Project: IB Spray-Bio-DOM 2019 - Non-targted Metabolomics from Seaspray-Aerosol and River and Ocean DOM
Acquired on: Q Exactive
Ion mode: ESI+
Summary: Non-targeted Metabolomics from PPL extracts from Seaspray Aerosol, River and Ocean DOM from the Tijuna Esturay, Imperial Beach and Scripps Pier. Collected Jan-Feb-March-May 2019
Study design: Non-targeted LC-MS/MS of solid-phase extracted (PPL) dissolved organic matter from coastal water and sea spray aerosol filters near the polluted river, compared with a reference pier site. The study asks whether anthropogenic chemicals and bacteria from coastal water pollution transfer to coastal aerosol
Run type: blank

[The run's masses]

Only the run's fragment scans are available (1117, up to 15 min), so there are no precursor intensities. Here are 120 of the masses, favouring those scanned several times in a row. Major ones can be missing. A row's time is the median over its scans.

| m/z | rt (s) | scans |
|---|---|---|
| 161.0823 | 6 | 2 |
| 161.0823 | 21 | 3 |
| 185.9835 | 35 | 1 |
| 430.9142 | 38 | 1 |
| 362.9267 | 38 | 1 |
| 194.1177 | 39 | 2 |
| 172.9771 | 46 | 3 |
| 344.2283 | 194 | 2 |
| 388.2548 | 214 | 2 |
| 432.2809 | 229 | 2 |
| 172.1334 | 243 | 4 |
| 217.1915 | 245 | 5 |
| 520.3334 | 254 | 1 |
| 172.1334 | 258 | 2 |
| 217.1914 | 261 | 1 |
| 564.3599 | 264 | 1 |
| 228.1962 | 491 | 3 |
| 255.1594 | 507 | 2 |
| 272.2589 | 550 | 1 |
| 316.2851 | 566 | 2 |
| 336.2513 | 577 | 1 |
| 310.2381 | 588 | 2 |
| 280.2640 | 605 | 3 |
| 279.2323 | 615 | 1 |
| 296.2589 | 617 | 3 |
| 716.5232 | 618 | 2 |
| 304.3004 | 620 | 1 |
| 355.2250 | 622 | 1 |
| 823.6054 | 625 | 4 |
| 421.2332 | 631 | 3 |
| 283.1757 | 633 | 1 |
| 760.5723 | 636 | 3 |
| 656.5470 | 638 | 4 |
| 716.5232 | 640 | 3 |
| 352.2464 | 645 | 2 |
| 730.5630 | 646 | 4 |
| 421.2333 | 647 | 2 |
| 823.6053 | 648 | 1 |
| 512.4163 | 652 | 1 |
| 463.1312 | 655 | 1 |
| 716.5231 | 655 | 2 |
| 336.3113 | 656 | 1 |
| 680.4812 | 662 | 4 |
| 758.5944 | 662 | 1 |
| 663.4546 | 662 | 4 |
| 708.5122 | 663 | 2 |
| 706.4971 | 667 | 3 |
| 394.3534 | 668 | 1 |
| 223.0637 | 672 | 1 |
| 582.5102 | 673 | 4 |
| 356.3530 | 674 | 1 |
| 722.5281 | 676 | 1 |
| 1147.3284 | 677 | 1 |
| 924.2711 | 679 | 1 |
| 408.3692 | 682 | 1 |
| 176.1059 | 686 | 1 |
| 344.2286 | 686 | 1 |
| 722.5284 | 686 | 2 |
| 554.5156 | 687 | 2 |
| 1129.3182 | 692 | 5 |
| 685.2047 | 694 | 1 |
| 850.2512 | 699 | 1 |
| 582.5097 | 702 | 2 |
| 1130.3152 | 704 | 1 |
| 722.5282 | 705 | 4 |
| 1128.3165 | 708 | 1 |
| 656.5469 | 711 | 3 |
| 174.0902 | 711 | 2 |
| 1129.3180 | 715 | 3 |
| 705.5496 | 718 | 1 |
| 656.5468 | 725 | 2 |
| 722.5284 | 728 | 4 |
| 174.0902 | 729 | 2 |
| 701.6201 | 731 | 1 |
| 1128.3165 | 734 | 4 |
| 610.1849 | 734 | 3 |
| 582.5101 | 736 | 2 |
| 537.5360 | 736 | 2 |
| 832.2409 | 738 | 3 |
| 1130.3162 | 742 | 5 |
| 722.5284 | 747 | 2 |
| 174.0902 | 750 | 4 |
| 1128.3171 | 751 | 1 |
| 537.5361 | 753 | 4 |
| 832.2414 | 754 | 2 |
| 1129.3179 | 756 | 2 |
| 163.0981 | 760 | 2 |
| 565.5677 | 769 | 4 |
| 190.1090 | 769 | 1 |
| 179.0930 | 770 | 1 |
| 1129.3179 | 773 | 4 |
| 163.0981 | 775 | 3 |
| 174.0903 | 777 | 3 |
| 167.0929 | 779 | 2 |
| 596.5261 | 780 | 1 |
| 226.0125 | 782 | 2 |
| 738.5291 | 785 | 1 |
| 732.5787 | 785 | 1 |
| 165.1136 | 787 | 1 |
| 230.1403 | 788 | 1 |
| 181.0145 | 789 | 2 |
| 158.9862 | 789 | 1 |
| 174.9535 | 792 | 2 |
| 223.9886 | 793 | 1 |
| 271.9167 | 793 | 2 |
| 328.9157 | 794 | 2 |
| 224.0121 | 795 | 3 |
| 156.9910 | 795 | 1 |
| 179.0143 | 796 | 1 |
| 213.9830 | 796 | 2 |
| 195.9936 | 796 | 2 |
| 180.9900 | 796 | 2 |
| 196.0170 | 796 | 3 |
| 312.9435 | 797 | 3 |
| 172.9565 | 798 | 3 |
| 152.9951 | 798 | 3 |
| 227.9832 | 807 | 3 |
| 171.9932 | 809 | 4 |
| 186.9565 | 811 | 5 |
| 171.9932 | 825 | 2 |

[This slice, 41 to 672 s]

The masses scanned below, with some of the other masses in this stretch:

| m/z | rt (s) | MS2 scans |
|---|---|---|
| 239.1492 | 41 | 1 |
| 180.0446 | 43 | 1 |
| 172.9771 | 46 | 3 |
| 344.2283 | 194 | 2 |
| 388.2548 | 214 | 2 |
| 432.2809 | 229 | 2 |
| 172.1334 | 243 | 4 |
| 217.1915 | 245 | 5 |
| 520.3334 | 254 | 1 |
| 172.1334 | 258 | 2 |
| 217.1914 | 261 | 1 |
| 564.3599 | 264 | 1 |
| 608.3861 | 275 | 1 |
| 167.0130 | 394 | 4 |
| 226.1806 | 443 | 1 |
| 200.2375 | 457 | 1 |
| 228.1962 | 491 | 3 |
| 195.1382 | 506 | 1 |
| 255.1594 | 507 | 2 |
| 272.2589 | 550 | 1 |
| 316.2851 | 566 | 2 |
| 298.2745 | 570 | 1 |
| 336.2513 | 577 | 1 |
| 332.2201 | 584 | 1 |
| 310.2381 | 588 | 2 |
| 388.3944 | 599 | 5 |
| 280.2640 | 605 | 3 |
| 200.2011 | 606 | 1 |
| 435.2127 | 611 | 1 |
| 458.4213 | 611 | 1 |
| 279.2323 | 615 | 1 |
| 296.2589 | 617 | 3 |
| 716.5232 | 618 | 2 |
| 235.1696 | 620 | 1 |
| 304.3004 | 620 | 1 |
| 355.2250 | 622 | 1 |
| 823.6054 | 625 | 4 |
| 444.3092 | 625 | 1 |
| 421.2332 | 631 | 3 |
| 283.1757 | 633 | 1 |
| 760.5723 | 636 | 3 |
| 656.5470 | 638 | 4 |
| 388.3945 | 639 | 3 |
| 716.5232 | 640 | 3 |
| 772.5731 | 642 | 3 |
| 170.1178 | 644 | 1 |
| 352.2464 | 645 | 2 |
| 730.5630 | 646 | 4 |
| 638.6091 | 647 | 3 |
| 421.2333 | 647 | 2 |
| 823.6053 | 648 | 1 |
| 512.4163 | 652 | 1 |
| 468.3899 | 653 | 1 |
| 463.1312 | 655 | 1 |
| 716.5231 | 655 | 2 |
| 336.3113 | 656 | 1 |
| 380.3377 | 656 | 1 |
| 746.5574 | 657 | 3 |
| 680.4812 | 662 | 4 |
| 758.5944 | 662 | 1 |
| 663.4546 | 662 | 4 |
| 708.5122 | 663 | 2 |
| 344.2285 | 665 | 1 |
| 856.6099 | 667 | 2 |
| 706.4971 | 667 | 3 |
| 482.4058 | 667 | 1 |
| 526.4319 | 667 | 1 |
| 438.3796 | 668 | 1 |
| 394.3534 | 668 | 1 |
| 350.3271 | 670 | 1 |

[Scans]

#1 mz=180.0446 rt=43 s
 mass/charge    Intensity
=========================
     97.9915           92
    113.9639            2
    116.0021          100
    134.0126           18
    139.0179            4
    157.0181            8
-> Likely calcium adduct ion: CaC6H10N3O+.

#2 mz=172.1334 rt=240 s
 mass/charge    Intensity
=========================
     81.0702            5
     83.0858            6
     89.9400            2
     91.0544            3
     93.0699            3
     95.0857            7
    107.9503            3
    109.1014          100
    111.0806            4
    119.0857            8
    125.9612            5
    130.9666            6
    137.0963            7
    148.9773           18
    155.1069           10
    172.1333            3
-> Ion C9H18NO2+, likely [M+NH4]+ of C9H14O2; structure open.
Peaks: 172.1333 = C9H18NO2+ (precursor) | 155.1069 = C9H15O2+ (loss of NH3) | 137.0963 = C9H13O+ (loss of H2O + NH3) | 119.0857 = C9H11+ (loss of 2 H2O + NH3) | 109.1014 = C8H13+ (loss of CH5NO2) | 95.0857 = C7H11+ (loss of C2H7NO2) | 83.0858 = C6H11+ (loss of C3H7NO2) | 81.0702 = C6H9+ (loss of C3H9NO2)

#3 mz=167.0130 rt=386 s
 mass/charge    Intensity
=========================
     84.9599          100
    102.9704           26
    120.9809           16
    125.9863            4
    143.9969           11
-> Reads as inorganic or metal-containing ion.

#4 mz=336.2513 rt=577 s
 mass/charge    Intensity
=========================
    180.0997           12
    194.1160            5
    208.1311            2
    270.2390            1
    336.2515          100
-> Tentative composition C18H35NNaO3+. This scan alone may not settle the call.
Peaks: 336.2515 = C18H35NNaO3+ (precursor) | 208.1311 = C10H19NNaO2+ | 194.1160 = C9H17NNaO2+ | 180.0997 = C8H15NNaO2+

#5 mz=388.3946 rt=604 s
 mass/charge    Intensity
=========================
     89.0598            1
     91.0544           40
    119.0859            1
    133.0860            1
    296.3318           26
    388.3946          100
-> [M]+ of C27H50N: N-Benzyldimethylstearyl ammonium, CCCCCCCCCCCCCCCCCC[N+](C)(C)Cc1ccccc1, or an isomer much like it. Class: Benzene and substituted derivatives.
Peaks: 388.3946 = C27H50N+ (precursor) | 296.3318 = C20H42N+ (loss of C7H8) | 91.0544 = C7H7+

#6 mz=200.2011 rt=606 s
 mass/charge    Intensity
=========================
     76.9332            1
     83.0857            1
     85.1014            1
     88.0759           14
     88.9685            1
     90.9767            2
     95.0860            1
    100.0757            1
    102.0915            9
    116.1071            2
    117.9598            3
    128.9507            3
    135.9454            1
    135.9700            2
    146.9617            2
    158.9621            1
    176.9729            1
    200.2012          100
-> Ion C12H26NO+, likely [M+H]+ of C12H25NO; structure open. This scan alone may not settle the call.
Peaks: 200.2012 = C12H26NO+ (precursor) | 116.1071 = C6H14NO+ (loss of C6H12) | 102.0915 = C5H12NO+ (loss of C7H14) | 100.0757 = C5H10NO+ | 95.0860 = C7H11+ | 88.0759 = C4H10NO+ | 85.1014 = C6H13+ | 83.0857 = C6H11+

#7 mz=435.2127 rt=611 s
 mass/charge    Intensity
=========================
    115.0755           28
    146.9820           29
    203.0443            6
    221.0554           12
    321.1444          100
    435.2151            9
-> Ion C18H37NaO8P+, likely [M+Na]+ of C18H37O8P; structure open.
Peaks: 435.2151 = C18H37NaO8P+ (precursor) | 321.1444 = C12H27NaO6P+ | 221.0554 = C6H15NaO5P+ | 203.0443 = C6H13NaO4P+ | 146.9820 = C2H5NaO4P+ | 115.0755 = C6H11O2+
Chance of each structure for C18H37O8P [M+Na]+: bis(2-butoxyethyl) 2-(4-oxobutoxy)ethyl phosphate, CCCCOCCOP(=O)(OCCOCCCC)OCCOCCCC=O (11%) | CCCCOCCOP(=O)(OCCOCCCC)OCCOC(=O)CCC (in silico) (8%) | CCCCOCCOP(=O)(OCCOCCCC)OCCOC(=O)C(C)C (in silico) (3%) | other (78%)

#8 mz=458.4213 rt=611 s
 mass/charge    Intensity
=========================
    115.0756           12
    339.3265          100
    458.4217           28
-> Composition C27H56NO4+; not identified further.
Peaks: 458.4217 = C27H56NO4+ (precursor) | 339.3265 = C22H43O2+ | 115.0756 = C6H11O2+

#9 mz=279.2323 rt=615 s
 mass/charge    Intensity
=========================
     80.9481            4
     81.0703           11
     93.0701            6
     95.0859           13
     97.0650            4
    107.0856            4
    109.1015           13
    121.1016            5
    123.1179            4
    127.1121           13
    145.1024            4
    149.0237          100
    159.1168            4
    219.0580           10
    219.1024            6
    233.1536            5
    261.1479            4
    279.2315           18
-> Composition C18H31O2+; not identified further.

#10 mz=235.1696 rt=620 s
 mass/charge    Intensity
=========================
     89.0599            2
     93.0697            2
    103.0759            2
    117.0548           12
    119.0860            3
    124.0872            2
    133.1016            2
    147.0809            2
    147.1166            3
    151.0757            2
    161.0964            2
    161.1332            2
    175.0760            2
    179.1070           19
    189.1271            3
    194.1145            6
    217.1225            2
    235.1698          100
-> Ion C15H23O2+, likely [M+H]+ of C15H22O2; structure open.
Peaks: 235.1698 = C15H23O2+ (precursor) | 189.1271 = C13H17O+ (loss of C2H6O) | 179.1070 = C11H15O2+ (loss of C4H8) | 161.1332 = C12H17+ (loss of C3H6O2) | 161.0964 = C11H13O+ (loss of C4H10O) | 151.0757 = C9H11O2+ (loss of C6H12) | 147.1166 = C11H15+ (loss of C4H8O2) | 147.0809 = C10H11O+ (loss of C5H12O) | 133.1016 = C10H13+ | 119.0860 = C9H11+ | 103.0759 = C5H11O2+ | 93.0697 = C7H9+

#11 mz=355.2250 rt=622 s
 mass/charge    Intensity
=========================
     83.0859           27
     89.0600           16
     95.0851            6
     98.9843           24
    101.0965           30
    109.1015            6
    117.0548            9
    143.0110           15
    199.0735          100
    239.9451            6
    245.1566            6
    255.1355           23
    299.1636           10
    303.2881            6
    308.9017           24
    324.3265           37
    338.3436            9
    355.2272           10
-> Ion C16H36O6P+, likely [M+H]+ of C16H35O6P; structure open.
Peaks: 355.2272 = C16H36O6P+ (precursor) | 255.1355 = C10H24O5P+ | 199.0735 = C6H16O5P+ | 143.0110 = C2H8O5P+ | 117.0548 = C5H9O3+ | 109.1015 = C8H13+ | 101.0965 = C6H13O+ | 98.9843 = H4O4P+ | 95.0851 = C7H11+ | 89.0600 = C4H9O2+ | 83.0859 = C6H11+
Chance of each structure for C16H35O6P [M+H]+: CCCCOCCOP(=O)(OCCCC)OCCOCCCC (in silico) (22%) | other (78%)

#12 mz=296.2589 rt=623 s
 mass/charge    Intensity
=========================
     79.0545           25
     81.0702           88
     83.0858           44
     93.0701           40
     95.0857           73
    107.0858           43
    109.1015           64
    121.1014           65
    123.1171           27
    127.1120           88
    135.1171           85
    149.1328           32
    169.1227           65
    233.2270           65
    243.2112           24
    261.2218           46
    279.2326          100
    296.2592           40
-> Composition C18H34NO2+; not identified further.
Peaks: 296.2592 = C18H34NO2+ (precursor) | 279.2326 = C18H31O2+ (loss of NH3) | 261.2218 = C18H29O+ (loss of H2O + NH3) | 243.2112 = C18H27+ (loss of 2 H2O + NH3) | 233.2270 = C17H29+ (loss of CH5NO2) | 169.1227 = C10H17O2+ | 149.1328 = C11H17+ | 135.1171 = C10H15+ | 127.1120 = C8H15O+ | 123.1171 = C9H15+ | 121.1014 = C9H13+ | 109.1015 = C8H13+ | 107.0858 = C8H11+ | 95.0857 = C7H11+ | 93.0701 = C7H9+ | 83.0858 = C6H11+ | 81.0702 = C6H9+ | 79.0545 = C6H7+

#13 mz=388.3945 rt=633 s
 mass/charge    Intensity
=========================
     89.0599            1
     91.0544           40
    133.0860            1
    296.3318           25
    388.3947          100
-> [M]+ of C27H50N: N-Benzyldimethylstearyl ammonium, CCCCCCCCCCCCCCCCCC[N+](C)(C)Cc1ccccc1, or an isomer much like it.
Peaks: 388.3947 = C27H50N+ (precursor) | 296.3318 = C20H42N+ (loss of C7H8) | 91.0544 = C7H7+

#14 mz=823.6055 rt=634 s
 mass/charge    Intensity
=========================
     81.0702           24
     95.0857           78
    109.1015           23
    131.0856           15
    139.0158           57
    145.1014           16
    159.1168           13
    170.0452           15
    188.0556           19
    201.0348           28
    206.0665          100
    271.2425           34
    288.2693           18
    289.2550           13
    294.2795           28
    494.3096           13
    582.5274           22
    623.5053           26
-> No annotation.

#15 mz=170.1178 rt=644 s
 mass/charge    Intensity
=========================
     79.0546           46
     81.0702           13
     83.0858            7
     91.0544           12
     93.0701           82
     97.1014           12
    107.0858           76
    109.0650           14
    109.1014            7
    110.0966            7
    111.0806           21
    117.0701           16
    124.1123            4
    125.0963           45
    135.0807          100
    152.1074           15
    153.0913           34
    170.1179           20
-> Composition C9H16NO2+; not identified further.
Peaks: 170.1179 = C9H16NO2+ (precursor) | 153.0913 = C9H13O2+ (loss of NH3) | 152.1074 = C9H14NO+ (loss of H2O) | 135.0807 = C9H11O+ (loss of H2O + NH3) | 125.0963 = C8H13O+ (loss of CH3NO) | 117.0701 = C9H9+ (loss of 2 H2O + NH3) | 111.0806 = C7H11O+ (loss of C2H5NO) | 110.0966 = C7H12N+ (loss of C2H4O2) | 109.1014 = C8H13+ (loss of CH3NO2) | 109.0650 = C7H9O+ (loss of C2H7NO) | 107.0858 = C8H11+ (loss of CH5NO2) | 97.1014 = C7H13+ (loss of C2H3NO2) | 93.0701 = C7H9+ (loss of C2H7NO2) | 91.0544 = C7H7+ | 83.0858 = C6H11+ (loss of C3H5NO2) | 81.0702 = C6H9+ (loss of C3H7NO2) | 79.0546 = C6H7+ (loss of C3H9NO2)

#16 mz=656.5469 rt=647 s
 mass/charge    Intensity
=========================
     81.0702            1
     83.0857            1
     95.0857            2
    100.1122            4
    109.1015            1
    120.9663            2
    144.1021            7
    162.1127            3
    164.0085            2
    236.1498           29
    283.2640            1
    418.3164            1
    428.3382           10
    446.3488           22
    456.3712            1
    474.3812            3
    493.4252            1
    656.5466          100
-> DGTS 28:0, C38H73NO7, [M+H]+; DGTS or DGTA betaine lipid by its class-specific fragments.
Peaks: 656.5466 = C38H74NO7+ (precursor) | 474.3812 = C26H52NO6+ | 446.3488 = C24H48NO6+ | 428.3382 = C24H46NO5+ | 418.3164 = C22H44NO6+ | 236.1498 = C10H22NO5+ | 162.1127 = C7H16NO3+ | 144.1021 = C7H14NO2+ | 100.1122 = C6H14N+ | 95.0857 = C7H11+ | 81.0702 = C6H9+

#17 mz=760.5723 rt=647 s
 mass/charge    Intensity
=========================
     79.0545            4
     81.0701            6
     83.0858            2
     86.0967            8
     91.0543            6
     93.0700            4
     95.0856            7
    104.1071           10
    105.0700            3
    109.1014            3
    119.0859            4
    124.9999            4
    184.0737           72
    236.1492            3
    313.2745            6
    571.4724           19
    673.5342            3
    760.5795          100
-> Unknown.

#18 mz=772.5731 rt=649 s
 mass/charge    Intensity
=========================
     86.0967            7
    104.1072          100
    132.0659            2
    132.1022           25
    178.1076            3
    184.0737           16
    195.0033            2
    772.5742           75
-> Tentative composition C46H78NO8+.
Peaks: 772.5742 = C46H78NO8+ (precursor) | 132.1022 = C6H14NO2+ | 104.1072 = C5H14NO+ | 86.0967 = C5H12N+

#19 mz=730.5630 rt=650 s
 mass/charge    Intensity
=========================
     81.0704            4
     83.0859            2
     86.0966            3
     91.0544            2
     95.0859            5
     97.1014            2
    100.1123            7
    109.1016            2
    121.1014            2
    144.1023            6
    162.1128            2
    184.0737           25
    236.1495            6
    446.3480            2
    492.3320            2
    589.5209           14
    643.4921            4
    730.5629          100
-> DGTS or DGTA betaine lipid; DGTS 34:5; C44H75NO7; [M+H]+.
Peaks: 730.5629 = C44H76NO7+ (precursor) | 589.5209 = C38H69O4+ | 492.3320 = C28H46NO6+ | 446.3480 = C24H48NO6+ | 236.1495 = C10H22NO5+ | 162.1128 = C7H16NO3+ | 144.1023 = C7H14NO2+ | 121.1014 = C9H13+ | 109.1016 = C8H13+ | 100.1123 = C6H14N+ | 97.1014 = C7H13+ | 95.0859 = C7H11+ | 91.0544 = C7H7+ | 83.0859 = C6H11+ | 81.0704 = C6H9+

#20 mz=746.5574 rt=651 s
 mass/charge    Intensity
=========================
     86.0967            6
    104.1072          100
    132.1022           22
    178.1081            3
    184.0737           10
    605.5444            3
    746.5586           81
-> Ion C44H76NO8+, likely [M+H]+ of C44H75NO8; structure open.
Peaks: 746.5586 = C44H76NO8+ (precursor) | 132.1022 = C6H14NO2+ | 104.1072 = C5H14NO+ | 86.0967 = C5H12N+

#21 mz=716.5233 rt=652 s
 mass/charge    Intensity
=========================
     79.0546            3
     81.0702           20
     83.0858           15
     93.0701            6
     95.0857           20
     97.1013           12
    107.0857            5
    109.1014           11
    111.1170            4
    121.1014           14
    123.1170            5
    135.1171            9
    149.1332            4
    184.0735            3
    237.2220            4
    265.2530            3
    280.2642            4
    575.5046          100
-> Lipid: PE 34:2 (C39H74NO8P, [M+H]+).
Peaks: 575.5046 = C37H67O4+ | 237.2220 = C16H29O+ | 149.1332 = C11H17+ | 135.1171 = C10H15+ | 123.1170 = C9H15+ | 121.1014 = C9H13+ | 111.1170 = C8H15+ | 109.1014 = C8H13+ | 107.0857 = C8H11+ | 97.1013 = C7H13+ | 95.0857 = C7H11+ | 93.0701 = C7H9+ | 83.0858 = C6H11+ | 81.0702 = C6H9+

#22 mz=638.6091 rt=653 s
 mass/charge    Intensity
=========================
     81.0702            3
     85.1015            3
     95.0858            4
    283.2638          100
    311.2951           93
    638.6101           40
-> Composition C40H80NO4+; not identified further.
Peaks: 638.6101 = C40H80NO4+ (precursor) | 311.2951 = C20H39O2+ | 283.2638 = C18H35O2+

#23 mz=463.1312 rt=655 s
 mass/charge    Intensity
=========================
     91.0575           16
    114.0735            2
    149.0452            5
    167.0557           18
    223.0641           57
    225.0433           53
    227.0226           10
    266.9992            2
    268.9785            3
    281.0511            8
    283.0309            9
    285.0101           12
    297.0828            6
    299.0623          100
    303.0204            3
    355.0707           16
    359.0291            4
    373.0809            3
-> Reads as siloxane background ion.

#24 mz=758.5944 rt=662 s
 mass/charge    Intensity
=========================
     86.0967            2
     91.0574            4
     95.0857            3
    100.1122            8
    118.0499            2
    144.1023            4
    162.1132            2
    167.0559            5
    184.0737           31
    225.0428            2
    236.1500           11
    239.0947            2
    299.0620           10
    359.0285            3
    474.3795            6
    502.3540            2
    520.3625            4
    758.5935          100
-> [M+H]+ of DGTS 36:5, C46H79NO7 (rule-based lipid annotation). Sum composition; the individual chains are not resolved.
Peaks: 758.5935 = C46H80NO7+ (precursor) | 502.3540 = C30H48NO5+ | 474.3795 = C26H52NO6+ | 236.1500 = C10H22NO5+ | 167.0559 = C5H11O6+ | 162.1132 = C7H16NO3+ | 144.1023 = C7H14NO2+ | 118.0499 = C4H8NO3+ | 100.1122 = C6H14N+ | 95.0857 = C7H11+

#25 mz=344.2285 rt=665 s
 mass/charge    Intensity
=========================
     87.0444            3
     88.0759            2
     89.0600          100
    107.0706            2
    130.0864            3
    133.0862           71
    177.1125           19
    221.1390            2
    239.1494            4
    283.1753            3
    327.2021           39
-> [M+NH4]+ of C14H30O8: heptaethylene glycol, OCCOCCOCCOCCOCCOCCOCCO, or an isomer much like it.
Peaks: 327.2021 = C14H31O8+ (loss of NH3) | 239.1494 = C10H23O6+ | 177.1125 = C8H17O4+ | 133.0862 = C6H13O3+ | 89.0600 = C4H9O2+
Chance of each structure for C14H30O8 [M+NH4]+: heptaethylene glycol, OCCOCCOCCOCCOCCOCCOCCO (48%) | other (52%)

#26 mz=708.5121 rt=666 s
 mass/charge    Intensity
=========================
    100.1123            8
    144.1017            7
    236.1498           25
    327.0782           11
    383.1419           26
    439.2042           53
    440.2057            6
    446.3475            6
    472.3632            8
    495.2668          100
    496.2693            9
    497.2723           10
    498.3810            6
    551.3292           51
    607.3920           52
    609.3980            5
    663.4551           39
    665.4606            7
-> Precursor loses C2H7N to 663.4551.

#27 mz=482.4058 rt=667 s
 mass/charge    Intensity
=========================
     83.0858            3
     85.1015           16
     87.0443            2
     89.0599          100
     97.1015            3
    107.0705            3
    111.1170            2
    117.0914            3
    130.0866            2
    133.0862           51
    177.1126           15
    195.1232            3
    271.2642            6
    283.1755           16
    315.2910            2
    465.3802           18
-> Ion C25H56NO7+, likely [M+NH4]+ of C25H52O7; structure open.
Peaks: 465.3802 = C25H53O7+ (loss of NH3) | 283.1755 = C12H27O7+ | 85.1015 = C6H13+

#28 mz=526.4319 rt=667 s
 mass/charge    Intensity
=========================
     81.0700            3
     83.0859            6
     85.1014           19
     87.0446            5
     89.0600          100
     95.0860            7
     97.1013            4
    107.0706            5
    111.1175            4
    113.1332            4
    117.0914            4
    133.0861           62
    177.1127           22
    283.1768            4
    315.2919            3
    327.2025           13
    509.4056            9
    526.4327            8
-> Ion C27H60NO8+, likely [M+NH4]+ of C27H56O8; structure open.
Peaks: 526.4327 = C27H60NO8+ (precursor) | 509.4056 = C27H57O8+ (loss of NH3) | 327.2025 = C14H31O8+ | 107.0706 = C4H11O3+ | 95.0860 = C7H11+ | 87.0446 = C4H7O2+ | 85.1014 = C6H13+ | 83.0859 = C6H11+
Chance of each structure for C27H56O8 [M+NH4]+: CCCCCCCCCCCCCOCCOCCOCCOCCOCCOCCOCCO (19%) | CCCCCCCCCCCC(C)OCCOCCOCCOCCOCCOCCOCCO (in silico) (10%) | other (71%)

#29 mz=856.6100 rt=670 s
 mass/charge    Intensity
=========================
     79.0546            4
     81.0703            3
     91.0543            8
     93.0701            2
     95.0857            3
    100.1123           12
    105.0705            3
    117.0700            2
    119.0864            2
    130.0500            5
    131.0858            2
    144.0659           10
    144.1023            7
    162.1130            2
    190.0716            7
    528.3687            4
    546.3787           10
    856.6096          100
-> Lipid: DGTS 44:12 (C54H81NO7, [M+H]+).
Peaks: 856.6096 = C54H82NO7+ (precursor) | 546.3787 = C32H52NO6+ | 528.3687 = C32H50NO5+ | 190.0716 = C7H12NO5+ | 162.1130 = C7H16NO3+ | 144.1023 = C7H14NO2+ | 144.0659 = C6H10NO3+ | 131.0858 = C10H11+ | 130.0500 = C5H8NO3+ | 119.0864 = C9H11+ | 117.0700 = C9H9+ | 105.0705 = C8H9+ | 100.1123 = C6H14N+ | 95.0857 = C7H11+ | 93.0701 = C7H9+ | 91.0543 = C7H7+ | 81.0703 = C6H9+ | 79.0546 = C6H7+

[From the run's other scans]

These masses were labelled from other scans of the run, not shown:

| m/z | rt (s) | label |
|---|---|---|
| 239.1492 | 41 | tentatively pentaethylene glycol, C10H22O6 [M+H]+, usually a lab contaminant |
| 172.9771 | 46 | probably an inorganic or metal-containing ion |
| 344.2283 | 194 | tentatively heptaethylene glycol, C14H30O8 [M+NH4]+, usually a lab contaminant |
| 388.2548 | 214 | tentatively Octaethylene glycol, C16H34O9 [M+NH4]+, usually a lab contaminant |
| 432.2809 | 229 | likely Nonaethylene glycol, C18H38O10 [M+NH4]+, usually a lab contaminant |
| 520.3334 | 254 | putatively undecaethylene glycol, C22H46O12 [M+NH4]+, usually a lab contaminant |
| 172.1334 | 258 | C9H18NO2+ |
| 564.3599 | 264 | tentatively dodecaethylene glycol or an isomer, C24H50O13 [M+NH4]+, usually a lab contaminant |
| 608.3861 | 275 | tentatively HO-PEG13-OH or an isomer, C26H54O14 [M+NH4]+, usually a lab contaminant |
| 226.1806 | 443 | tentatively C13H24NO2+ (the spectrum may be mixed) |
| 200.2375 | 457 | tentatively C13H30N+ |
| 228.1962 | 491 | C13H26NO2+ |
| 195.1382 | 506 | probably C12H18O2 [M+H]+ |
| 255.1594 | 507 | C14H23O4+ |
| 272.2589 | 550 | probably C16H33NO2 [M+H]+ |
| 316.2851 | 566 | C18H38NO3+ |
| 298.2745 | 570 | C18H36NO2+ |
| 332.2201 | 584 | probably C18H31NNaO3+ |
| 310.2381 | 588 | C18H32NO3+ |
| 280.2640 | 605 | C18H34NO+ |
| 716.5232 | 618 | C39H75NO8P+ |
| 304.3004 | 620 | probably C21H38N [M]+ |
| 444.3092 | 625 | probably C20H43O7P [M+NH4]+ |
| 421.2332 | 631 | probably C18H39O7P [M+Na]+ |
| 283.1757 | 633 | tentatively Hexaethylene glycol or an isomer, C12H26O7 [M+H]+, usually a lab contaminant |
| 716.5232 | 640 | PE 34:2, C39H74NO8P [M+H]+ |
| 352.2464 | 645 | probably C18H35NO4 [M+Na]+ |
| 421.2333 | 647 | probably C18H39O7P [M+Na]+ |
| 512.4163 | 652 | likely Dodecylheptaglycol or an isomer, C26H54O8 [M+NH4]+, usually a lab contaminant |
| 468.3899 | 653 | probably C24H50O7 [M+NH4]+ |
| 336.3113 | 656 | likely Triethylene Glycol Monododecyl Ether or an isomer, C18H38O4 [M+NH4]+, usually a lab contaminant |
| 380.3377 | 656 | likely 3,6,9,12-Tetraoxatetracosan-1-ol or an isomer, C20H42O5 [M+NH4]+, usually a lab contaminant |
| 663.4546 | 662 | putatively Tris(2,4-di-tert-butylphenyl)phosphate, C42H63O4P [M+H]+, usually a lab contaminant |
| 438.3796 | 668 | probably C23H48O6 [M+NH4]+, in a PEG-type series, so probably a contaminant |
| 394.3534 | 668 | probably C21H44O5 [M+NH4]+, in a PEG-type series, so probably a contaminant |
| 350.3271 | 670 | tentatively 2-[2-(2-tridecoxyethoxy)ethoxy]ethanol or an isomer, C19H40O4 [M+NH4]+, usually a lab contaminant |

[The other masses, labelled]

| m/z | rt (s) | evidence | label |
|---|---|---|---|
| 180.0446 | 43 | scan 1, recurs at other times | probably a calcium adduct ion (perhaps background, or a peak's tail) |
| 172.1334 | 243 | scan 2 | probably C9H14O2 [M+NH4]+ |
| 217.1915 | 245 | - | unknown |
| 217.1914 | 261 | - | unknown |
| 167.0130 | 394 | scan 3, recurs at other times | probably an inorganic or metal-containing ion (perhaps background, or a peak's tail) |
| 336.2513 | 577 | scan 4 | tentatively C18H35NNaO3+ |
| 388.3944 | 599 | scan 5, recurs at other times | N-Benzyldimethylstearyl ammonium or an isomer, C27H50N [M]+, usually a lab contaminant (perhaps background, or a peak's tail) |
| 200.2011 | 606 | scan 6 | probably C12H25NO [M+H]+ |
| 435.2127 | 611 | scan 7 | probably C18H37O8P [M+Na]+ |
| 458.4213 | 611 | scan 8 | C27H56NO4+ |
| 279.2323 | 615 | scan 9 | probably C18H31O2+ |
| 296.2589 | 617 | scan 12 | C18H34NO2+ |
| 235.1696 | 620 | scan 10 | probably C15H22O2 [M+H]+ |
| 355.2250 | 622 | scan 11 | probably C16H35O6P [M+H]+ |
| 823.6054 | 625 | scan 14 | unknown |
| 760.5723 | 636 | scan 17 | unknown |
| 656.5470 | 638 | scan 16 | DGTS 28:0, C38H73NO7 [M+H]+ |
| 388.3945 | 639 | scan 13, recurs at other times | N-Benzyldimethylstearyl ammonium or an isomer, C27H50N [M]+, usually a lab contaminant (perhaps background, or a peak's tail) |
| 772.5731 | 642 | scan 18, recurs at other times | tentatively C46H78NO8+ (perhaps background, or a peak's tail) |
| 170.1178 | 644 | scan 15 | C9H16NO2+ |
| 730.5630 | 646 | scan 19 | DGTS 34:5, C44H75NO7 [M+H]+ |
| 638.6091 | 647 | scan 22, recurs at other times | C40H80NO4+ (perhaps background, or a peak's tail) |
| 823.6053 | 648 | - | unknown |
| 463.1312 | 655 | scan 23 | probably a siloxane background ion |
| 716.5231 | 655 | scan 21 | PE 34:2, C39H74NO8P [M+H]+ |
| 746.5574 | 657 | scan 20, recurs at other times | probably C44H75NO8 [M+H]+ (perhaps background, or a peak's tail) |
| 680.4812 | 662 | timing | probably [M+NH4]+ of the molecule that gives 663.4546 (putatively Tris(2,4-di-tert-butylphenyl)phosphate), usually a lab contaminant |
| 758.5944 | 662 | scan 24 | DGTS 36:5, C46H79NO7 [M+H]+ |
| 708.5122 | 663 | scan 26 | unknown |
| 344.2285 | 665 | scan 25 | heptaethylene glycol or an isomer, C14H30O8 [M+NH4]+, usually a lab contaminant |
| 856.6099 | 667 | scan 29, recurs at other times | DGTS 44:12, C54H81NO7 [M+H]+ (perhaps background, or a peak's tail) |
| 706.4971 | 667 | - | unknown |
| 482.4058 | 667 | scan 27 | probably C25H52O7 [M+NH4]+, in a PEG-type series, so probably a contaminant |
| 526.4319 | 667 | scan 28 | probably C27H56O8 [M+NH4]+, in a PEG-type series, so probably a contaminant |

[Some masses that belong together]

- At 662 s, 2 masses probably come from one molecule, putatively Tris(2,4-di-tert-butylphenyl)phosphate (C42H63O4P), usually a lab contaminant: 663.4546 [M+H]+ and 680.4812 [M+NH4]+.